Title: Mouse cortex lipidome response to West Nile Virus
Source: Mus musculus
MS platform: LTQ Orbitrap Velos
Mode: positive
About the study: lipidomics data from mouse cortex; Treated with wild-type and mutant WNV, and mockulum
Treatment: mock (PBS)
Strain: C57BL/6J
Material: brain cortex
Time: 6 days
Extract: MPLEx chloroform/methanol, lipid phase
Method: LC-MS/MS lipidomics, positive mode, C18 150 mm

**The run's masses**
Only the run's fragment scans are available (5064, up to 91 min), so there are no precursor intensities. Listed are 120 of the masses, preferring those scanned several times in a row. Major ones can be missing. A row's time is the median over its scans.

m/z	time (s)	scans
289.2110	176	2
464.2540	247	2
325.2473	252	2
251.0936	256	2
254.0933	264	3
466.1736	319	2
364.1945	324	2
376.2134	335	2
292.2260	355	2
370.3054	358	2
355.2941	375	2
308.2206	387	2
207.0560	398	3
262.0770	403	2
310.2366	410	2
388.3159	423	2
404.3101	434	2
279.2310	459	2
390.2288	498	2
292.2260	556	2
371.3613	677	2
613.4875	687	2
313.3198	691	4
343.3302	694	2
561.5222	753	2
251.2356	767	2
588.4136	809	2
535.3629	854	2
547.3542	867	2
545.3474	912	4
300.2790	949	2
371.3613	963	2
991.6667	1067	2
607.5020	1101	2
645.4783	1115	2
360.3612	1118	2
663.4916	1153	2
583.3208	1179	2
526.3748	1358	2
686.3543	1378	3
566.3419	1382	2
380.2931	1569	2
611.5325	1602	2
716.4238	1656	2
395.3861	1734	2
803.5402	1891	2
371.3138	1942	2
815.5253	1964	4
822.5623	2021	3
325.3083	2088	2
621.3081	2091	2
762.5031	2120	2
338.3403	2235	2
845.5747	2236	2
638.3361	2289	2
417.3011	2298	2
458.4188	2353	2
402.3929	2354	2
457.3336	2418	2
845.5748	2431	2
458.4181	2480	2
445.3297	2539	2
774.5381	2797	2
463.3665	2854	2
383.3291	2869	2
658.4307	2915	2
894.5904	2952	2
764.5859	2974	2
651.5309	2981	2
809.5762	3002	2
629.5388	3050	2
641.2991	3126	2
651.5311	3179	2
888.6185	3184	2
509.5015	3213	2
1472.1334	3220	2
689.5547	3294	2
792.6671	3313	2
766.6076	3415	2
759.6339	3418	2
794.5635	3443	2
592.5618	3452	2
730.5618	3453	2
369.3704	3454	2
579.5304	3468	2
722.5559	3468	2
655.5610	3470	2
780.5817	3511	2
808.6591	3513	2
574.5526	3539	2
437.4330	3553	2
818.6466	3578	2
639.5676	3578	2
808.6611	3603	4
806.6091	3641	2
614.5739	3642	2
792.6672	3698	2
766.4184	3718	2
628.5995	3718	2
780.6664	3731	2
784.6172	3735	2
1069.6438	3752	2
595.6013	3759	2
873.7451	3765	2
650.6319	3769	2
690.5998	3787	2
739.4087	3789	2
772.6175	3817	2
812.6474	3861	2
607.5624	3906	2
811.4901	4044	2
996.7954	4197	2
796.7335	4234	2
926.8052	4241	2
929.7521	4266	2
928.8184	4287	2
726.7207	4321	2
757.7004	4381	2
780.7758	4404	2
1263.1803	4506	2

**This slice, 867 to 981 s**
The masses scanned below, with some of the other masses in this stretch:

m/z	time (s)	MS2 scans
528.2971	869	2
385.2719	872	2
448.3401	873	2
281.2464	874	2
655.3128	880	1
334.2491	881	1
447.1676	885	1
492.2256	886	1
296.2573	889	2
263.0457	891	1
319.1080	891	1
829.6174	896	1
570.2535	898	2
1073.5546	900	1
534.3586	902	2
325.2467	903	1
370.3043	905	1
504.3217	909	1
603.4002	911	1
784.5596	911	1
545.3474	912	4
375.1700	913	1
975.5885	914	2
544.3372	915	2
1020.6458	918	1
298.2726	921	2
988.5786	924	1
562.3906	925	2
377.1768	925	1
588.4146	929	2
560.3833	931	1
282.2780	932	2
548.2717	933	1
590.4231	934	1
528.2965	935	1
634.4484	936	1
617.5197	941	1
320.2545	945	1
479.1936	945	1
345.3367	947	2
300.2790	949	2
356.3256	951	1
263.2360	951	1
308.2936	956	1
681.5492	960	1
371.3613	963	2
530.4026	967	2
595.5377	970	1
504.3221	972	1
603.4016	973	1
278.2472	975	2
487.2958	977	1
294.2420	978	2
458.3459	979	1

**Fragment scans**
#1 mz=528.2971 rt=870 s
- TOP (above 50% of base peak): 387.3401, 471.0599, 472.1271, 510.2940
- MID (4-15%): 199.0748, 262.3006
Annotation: Tentative composition C27H45NO7P+. What was isolated is the M+2 isotope of that ion.

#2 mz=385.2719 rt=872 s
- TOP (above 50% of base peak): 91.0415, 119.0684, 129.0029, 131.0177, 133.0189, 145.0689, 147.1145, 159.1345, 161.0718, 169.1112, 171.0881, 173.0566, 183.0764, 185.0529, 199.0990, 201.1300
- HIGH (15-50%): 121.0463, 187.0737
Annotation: Ion formula C25H37O3+; adduct and structure open. This scan alone may not settle the call. Some main peaks are unassigned, so the spectrum may be mixed.

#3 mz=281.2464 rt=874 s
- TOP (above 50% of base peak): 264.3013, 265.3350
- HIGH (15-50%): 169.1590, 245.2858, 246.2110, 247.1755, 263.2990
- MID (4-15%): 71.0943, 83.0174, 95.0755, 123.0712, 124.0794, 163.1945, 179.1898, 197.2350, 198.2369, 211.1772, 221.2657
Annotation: Ion formula C18H33O2+; adduct and structure open. This scan alone may not settle the call. Some main peaks are unassigned, so the spectrum may be mixed.

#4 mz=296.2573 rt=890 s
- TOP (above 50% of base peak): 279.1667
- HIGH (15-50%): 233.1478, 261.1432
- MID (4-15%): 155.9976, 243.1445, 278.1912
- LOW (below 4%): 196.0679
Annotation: Ion formula C18H34NO2+; adduct and structure open. This scan alone may not settle the call. Some main peaks are unassigned, so the spectrum may be mixed.

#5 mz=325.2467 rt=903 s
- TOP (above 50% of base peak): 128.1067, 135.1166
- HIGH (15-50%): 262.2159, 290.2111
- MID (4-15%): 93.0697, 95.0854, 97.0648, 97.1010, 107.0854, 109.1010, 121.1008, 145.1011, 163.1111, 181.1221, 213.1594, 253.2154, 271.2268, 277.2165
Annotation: Ion formula C18H33N2O3+; adduct and structure open. Confidence 0.96.
Assigned peaks:
  290.2111: C18H28NO2+ (loss of H2O + NH3)
  271.2268: C16H31O3+ (loss of C2H2N2)
  262.2159: C17H28NO+ (loss of CH5NO2)
  253.2154: C16H29O2+ (loss of C2H4N2O)
  213.1594: C11H21N2O2+
  181.1221: C11H17O2+
  163.1111: C11H15O+
  145.1011: C11H13+
  135.1166: C10H15+
  128.1067: C7H14NO+
  121.1008: C9H13+
  109.1010: C8H13+
  107.0854: C8H11+
  97.1010: C7H13+
  97.0648: C6H9O+
  95.0854: C7H11+
  93.0697: C7H9+

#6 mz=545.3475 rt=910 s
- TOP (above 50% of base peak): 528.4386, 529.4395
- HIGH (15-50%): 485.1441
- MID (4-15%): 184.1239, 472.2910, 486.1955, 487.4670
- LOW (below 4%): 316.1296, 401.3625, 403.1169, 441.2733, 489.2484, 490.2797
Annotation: Tentative composition C31H50N2O4P+. Another ion of the same compound would help confirm this. Some main peaks are unassigned, so the spectrum may be mixed.

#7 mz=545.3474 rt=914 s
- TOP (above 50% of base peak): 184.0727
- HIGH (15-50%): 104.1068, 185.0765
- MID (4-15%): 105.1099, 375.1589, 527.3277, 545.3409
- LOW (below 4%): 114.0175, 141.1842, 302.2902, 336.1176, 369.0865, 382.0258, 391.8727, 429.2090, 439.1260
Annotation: Tentative composition C31H50N2O4P+. Another ion of the same compound would help confirm this. Confidence 0.53.
Assigned peaks:
  184.0727: C5H15NO4P+
  104.1068: C5H14NO+

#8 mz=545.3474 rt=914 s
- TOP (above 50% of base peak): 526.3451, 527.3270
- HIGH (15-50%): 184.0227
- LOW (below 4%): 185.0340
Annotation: Tentative composition C31H50N2O4P+. Another ion of the same compound would help confirm this. Some main peaks are unassigned, so the spectrum may be mixed.

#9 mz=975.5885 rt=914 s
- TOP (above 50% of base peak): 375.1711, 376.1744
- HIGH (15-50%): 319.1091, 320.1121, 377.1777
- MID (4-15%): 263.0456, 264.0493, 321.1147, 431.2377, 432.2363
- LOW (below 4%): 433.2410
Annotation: Tentative composition C58H87O8P2+. What was isolated is the M+2 isotope of that ion. Confidence 0.77.

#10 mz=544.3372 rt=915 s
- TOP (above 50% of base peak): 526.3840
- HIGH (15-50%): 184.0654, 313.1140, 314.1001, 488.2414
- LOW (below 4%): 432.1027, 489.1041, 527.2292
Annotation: Ion formula C28H51NO7P+; adduct and structure open. This scan alone may not settle the call. Some main peaks are unassigned, so the spectrum may be mixed.

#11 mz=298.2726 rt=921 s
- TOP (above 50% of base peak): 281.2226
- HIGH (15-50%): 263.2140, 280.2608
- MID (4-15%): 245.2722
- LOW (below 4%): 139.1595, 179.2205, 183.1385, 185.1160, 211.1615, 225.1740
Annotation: Tentative composition C18H36NO2+. Some main peaks are unassigned, so the spectrum may be mixed.

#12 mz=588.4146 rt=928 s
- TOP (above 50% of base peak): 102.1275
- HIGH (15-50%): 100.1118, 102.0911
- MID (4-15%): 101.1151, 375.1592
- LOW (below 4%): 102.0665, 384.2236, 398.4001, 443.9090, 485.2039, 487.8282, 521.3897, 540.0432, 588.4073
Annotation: By mass alone: 102.1275 C6H16N+, 102.0911 C5H12NO+, 100.1118 C6H14N+.

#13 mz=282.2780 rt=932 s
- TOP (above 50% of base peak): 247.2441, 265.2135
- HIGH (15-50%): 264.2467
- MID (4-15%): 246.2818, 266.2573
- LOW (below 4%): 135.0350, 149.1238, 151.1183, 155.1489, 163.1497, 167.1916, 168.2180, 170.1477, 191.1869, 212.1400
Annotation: Tentative composition C18H36NO+. Some main peaks are unassigned, so the spectrum may be mixed.

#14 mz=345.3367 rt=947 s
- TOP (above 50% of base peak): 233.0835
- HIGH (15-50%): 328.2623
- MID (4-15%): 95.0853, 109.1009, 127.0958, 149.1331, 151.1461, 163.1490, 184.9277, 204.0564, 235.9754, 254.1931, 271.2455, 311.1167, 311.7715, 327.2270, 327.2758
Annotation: By mass alone: 109.1009 C8H13+, 95.0853 C7H11+.

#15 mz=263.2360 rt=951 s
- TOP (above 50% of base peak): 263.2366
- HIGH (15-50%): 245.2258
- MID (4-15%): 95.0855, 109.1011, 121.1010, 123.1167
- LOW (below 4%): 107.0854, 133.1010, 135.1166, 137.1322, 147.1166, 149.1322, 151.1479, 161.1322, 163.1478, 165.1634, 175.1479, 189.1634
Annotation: Ion formula C18H31O+; adduct and structure open. Confidence 1.00. Likely class: Fatty Acyls.
Assigned peaks:
  263.2366: C18H31O+ precursor
  245.2258: C18H29+ (loss of H2O)
  189.1634: C14H21+ (loss of C4H10O)
  175.1479: C13H19+ (loss of C5H12O)
  165.1634: C12H21+ (loss of C6H10O)
  163.1478: C12H19+
  161.1322: C12H17+
  151.1479: C11H19+
  149.1322: C11H17+
  147.1166: C11H15+
  137.1322: C10H17+
  135.1166: C10H15+
  133.1010: C10H13+
  123.1167: C9H15+
  121.1010: C9H13+
  109.1011: C8H13+
  107.0854: C8H11+
  95.0855: C7H11+

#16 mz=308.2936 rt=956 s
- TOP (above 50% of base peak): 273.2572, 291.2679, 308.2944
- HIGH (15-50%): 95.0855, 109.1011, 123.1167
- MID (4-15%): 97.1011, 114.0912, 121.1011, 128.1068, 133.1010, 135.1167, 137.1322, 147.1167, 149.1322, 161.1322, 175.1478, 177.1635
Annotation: Likely the lipid FA 20:2 amide (C20H37NO, [M+H]+). Confidence 0.88.
Assigned peaks:
  308.2944: C20H38NO+ precursor
  291.2679: C20H35O+ (loss of NH3)
  273.2572: C20H33+ (loss of H2O + NH3)
  177.1635: C13H21+
  161.1322: C12H17+
  149.1322: C11H17+
  147.1167: C11H15+
  137.1322: C10H17+
  135.1167: C10H15+
  133.1010: C10H13+
  128.1068: C7H14NO+
  123.1167: C9H15+
  121.1011: C9H13+
  114.0912: C6H12NO+
  109.1011: C8H13+
  97.1011: C7H13+
  95.0855: C7H11+

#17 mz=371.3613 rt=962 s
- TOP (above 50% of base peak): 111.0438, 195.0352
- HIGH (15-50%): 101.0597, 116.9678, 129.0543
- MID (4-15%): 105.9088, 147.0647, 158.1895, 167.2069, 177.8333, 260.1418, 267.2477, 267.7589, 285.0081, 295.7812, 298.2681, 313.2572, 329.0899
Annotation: By mass alone: 129.0543 C6H9O3+, 111.0438 C6H7O2+, 101.0597 C5H9O2+.

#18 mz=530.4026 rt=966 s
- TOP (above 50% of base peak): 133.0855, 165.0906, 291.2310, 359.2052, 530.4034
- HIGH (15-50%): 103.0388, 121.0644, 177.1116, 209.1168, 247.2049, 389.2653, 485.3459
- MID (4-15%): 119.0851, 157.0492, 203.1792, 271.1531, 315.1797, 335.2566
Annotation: Likely formula C29H52O7 ([M+NH4]+, ion C29H56NO7+). Confidence 0.89.
Assigned peaks:
  530.4034: C29H56NO7+ precursor
  485.3459: C27H49O7+ (loss of C2H7N)
  359.2052: C18H31O7+
  315.1797: C16H27O6+
  291.2310: C19H31O2+
  271.1531: C14H23O5+
  247.2049: C17H27O+
  209.1168: C12H17O3+
  203.1792: C15H23+
  165.0906: C10H13O2+
  157.0492: C7H9O4+
  121.0644: C8H9O+
  119.0851: C9H11+
  103.0388: C4H7O3+
Candidates for C29H52O7 [M+NH4]+, with the chance of each:
  CCCCCCCCCc1ccc(OCCOCCOCCOCCOCCOCCOCC)cc1, p=10%
  CCCCCCCCC(C)(C)c1ccc(OCCOCCOCCOCCOCCOCCO)cc1 (in silico), p=3%
  none of these, p=87%

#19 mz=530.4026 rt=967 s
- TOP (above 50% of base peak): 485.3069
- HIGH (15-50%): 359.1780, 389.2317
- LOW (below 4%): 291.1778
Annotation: Tentative composition C29H56NO7+. This scan alone may not settle the call. Some main peaks are unassigned, so the spectrum may be mixed.

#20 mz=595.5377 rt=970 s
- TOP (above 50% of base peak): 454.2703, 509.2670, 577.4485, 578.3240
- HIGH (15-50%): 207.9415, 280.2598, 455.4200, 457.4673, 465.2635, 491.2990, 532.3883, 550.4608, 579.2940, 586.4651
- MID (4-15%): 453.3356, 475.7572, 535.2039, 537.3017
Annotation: Tentative composition C36H71N2O4+. This scan alone may not settle the call. Some main peaks are unassigned, so the spectrum may be mixed.

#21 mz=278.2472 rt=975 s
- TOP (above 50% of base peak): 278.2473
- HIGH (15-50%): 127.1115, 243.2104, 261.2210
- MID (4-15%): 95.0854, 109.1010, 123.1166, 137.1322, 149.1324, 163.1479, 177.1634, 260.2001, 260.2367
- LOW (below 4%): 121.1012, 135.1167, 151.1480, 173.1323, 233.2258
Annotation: Tentatively the lipid FA 18:3 amide (C18H31NO, [M+H]+). Confidence 0.56.
Assigned peaks:
  278.2473: C18H32NO+ precursor
  261.2210: C18H29O+ (loss of NH3)
  260.2367: C18H30N+ (loss of H2O)
  243.2104: C18H27+ (loss of H2O + NH3)
  233.2258: C17H29+ (loss of CH3NO)
  177.1634: C13H21+
  163.1479: C12H19+
  151.1480: C11H19+
  149.1324: C11H17+
  137.1322: C10H17+
  135.1167: C10H15+
  127.1115: C8H15O+
  123.1166: C9H15+
  121.1012: C9H13+
  109.1010: C8H13+
  95.0854: C7H11+

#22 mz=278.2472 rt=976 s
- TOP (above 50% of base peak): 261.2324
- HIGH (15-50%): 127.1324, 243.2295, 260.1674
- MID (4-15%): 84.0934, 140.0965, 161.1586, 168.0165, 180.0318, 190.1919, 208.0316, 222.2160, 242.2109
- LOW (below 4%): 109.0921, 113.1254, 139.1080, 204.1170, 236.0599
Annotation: Ion formula C18H32NO+; adduct and structure open. This scan alone may not settle the call. Some main peaks are unassigned, so the spectrum may be mixed.

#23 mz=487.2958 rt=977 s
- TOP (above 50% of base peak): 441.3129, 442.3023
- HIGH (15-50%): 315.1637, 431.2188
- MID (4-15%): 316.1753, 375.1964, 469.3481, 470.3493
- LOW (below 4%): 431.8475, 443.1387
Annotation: Tentative composition C29H44O4P+. This scan alone may not settle the call. Some main peaks are unassigned, so the spectrum may be mixed.

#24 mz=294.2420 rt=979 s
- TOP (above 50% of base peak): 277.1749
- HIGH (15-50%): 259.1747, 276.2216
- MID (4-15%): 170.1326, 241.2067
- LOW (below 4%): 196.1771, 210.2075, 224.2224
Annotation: Ion formula C18H32NO2+; adduct and structure open. This scan alone may not settle the call. Some main peaks are unassigned, so the spectrum may be mixed.

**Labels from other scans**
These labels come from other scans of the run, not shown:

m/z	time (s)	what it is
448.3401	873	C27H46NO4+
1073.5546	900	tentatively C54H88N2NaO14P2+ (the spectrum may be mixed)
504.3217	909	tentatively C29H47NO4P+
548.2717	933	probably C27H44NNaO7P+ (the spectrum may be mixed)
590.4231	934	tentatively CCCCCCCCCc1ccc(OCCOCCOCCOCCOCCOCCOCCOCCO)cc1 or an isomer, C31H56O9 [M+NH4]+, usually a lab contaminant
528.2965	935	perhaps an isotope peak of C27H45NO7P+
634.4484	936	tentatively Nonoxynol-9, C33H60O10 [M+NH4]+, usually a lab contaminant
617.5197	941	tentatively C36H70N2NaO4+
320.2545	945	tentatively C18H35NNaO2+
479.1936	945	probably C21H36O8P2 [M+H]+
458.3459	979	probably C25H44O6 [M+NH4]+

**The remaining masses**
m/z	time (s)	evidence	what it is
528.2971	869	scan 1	perhaps an isotope peak of C27H45NO7P+
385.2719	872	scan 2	probably C25H37O3+ (the spectrum may be mixed)
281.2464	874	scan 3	probably C18H33O2+ (the spectrum may be mixed)
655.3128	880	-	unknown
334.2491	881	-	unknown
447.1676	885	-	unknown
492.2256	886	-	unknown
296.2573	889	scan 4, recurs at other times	probably C18H34NO2+ (the spectrum may be mixed) (perhaps background, or a peak's tail)
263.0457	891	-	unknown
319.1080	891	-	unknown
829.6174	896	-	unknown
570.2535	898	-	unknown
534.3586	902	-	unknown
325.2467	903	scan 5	C18H33N2O3+
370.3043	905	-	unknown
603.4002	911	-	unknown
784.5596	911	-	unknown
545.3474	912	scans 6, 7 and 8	tentatively C31H50N2O4P+ (the spectrum may be mixed)
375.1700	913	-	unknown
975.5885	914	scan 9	perhaps an isotope peak of C58H87O8P2+
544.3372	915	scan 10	probably C28H51NO7P+ (the spectrum may be mixed)
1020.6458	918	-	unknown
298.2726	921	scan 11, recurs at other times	tentatively C18H36NO2+ (the spectrum may be mixed) (perhaps background, or a peak's tail)
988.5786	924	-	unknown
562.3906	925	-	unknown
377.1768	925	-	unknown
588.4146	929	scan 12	unknown
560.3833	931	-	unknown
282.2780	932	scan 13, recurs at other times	tentatively C18H36NO+ (the spectrum may be mixed) (perhaps background, or a peak's tail)
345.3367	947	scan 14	unknown
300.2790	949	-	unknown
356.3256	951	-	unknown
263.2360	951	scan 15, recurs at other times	C18H31O+ (perhaps background, or a peak's tail)
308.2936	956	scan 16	likely FA 20:2 amide, C20H37NO [M+H]+
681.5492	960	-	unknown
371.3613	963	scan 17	unknown
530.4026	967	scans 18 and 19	probably C29H52O7 [M+NH4]+
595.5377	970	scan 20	tentatively C36H71N2O4+ (the spectrum may be mixed)
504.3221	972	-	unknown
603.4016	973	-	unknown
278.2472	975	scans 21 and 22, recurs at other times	tentatively FA 18:3 amide, C18H31NO [M+H]+ (perhaps background, or a peak's tail)
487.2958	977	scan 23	tentatively C29H44O4P+ (the spectrum may be mixed)
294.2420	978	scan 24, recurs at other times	probably C18H32NO2+ (the spectrum may be mixed) (perhaps background, or a peak's tail)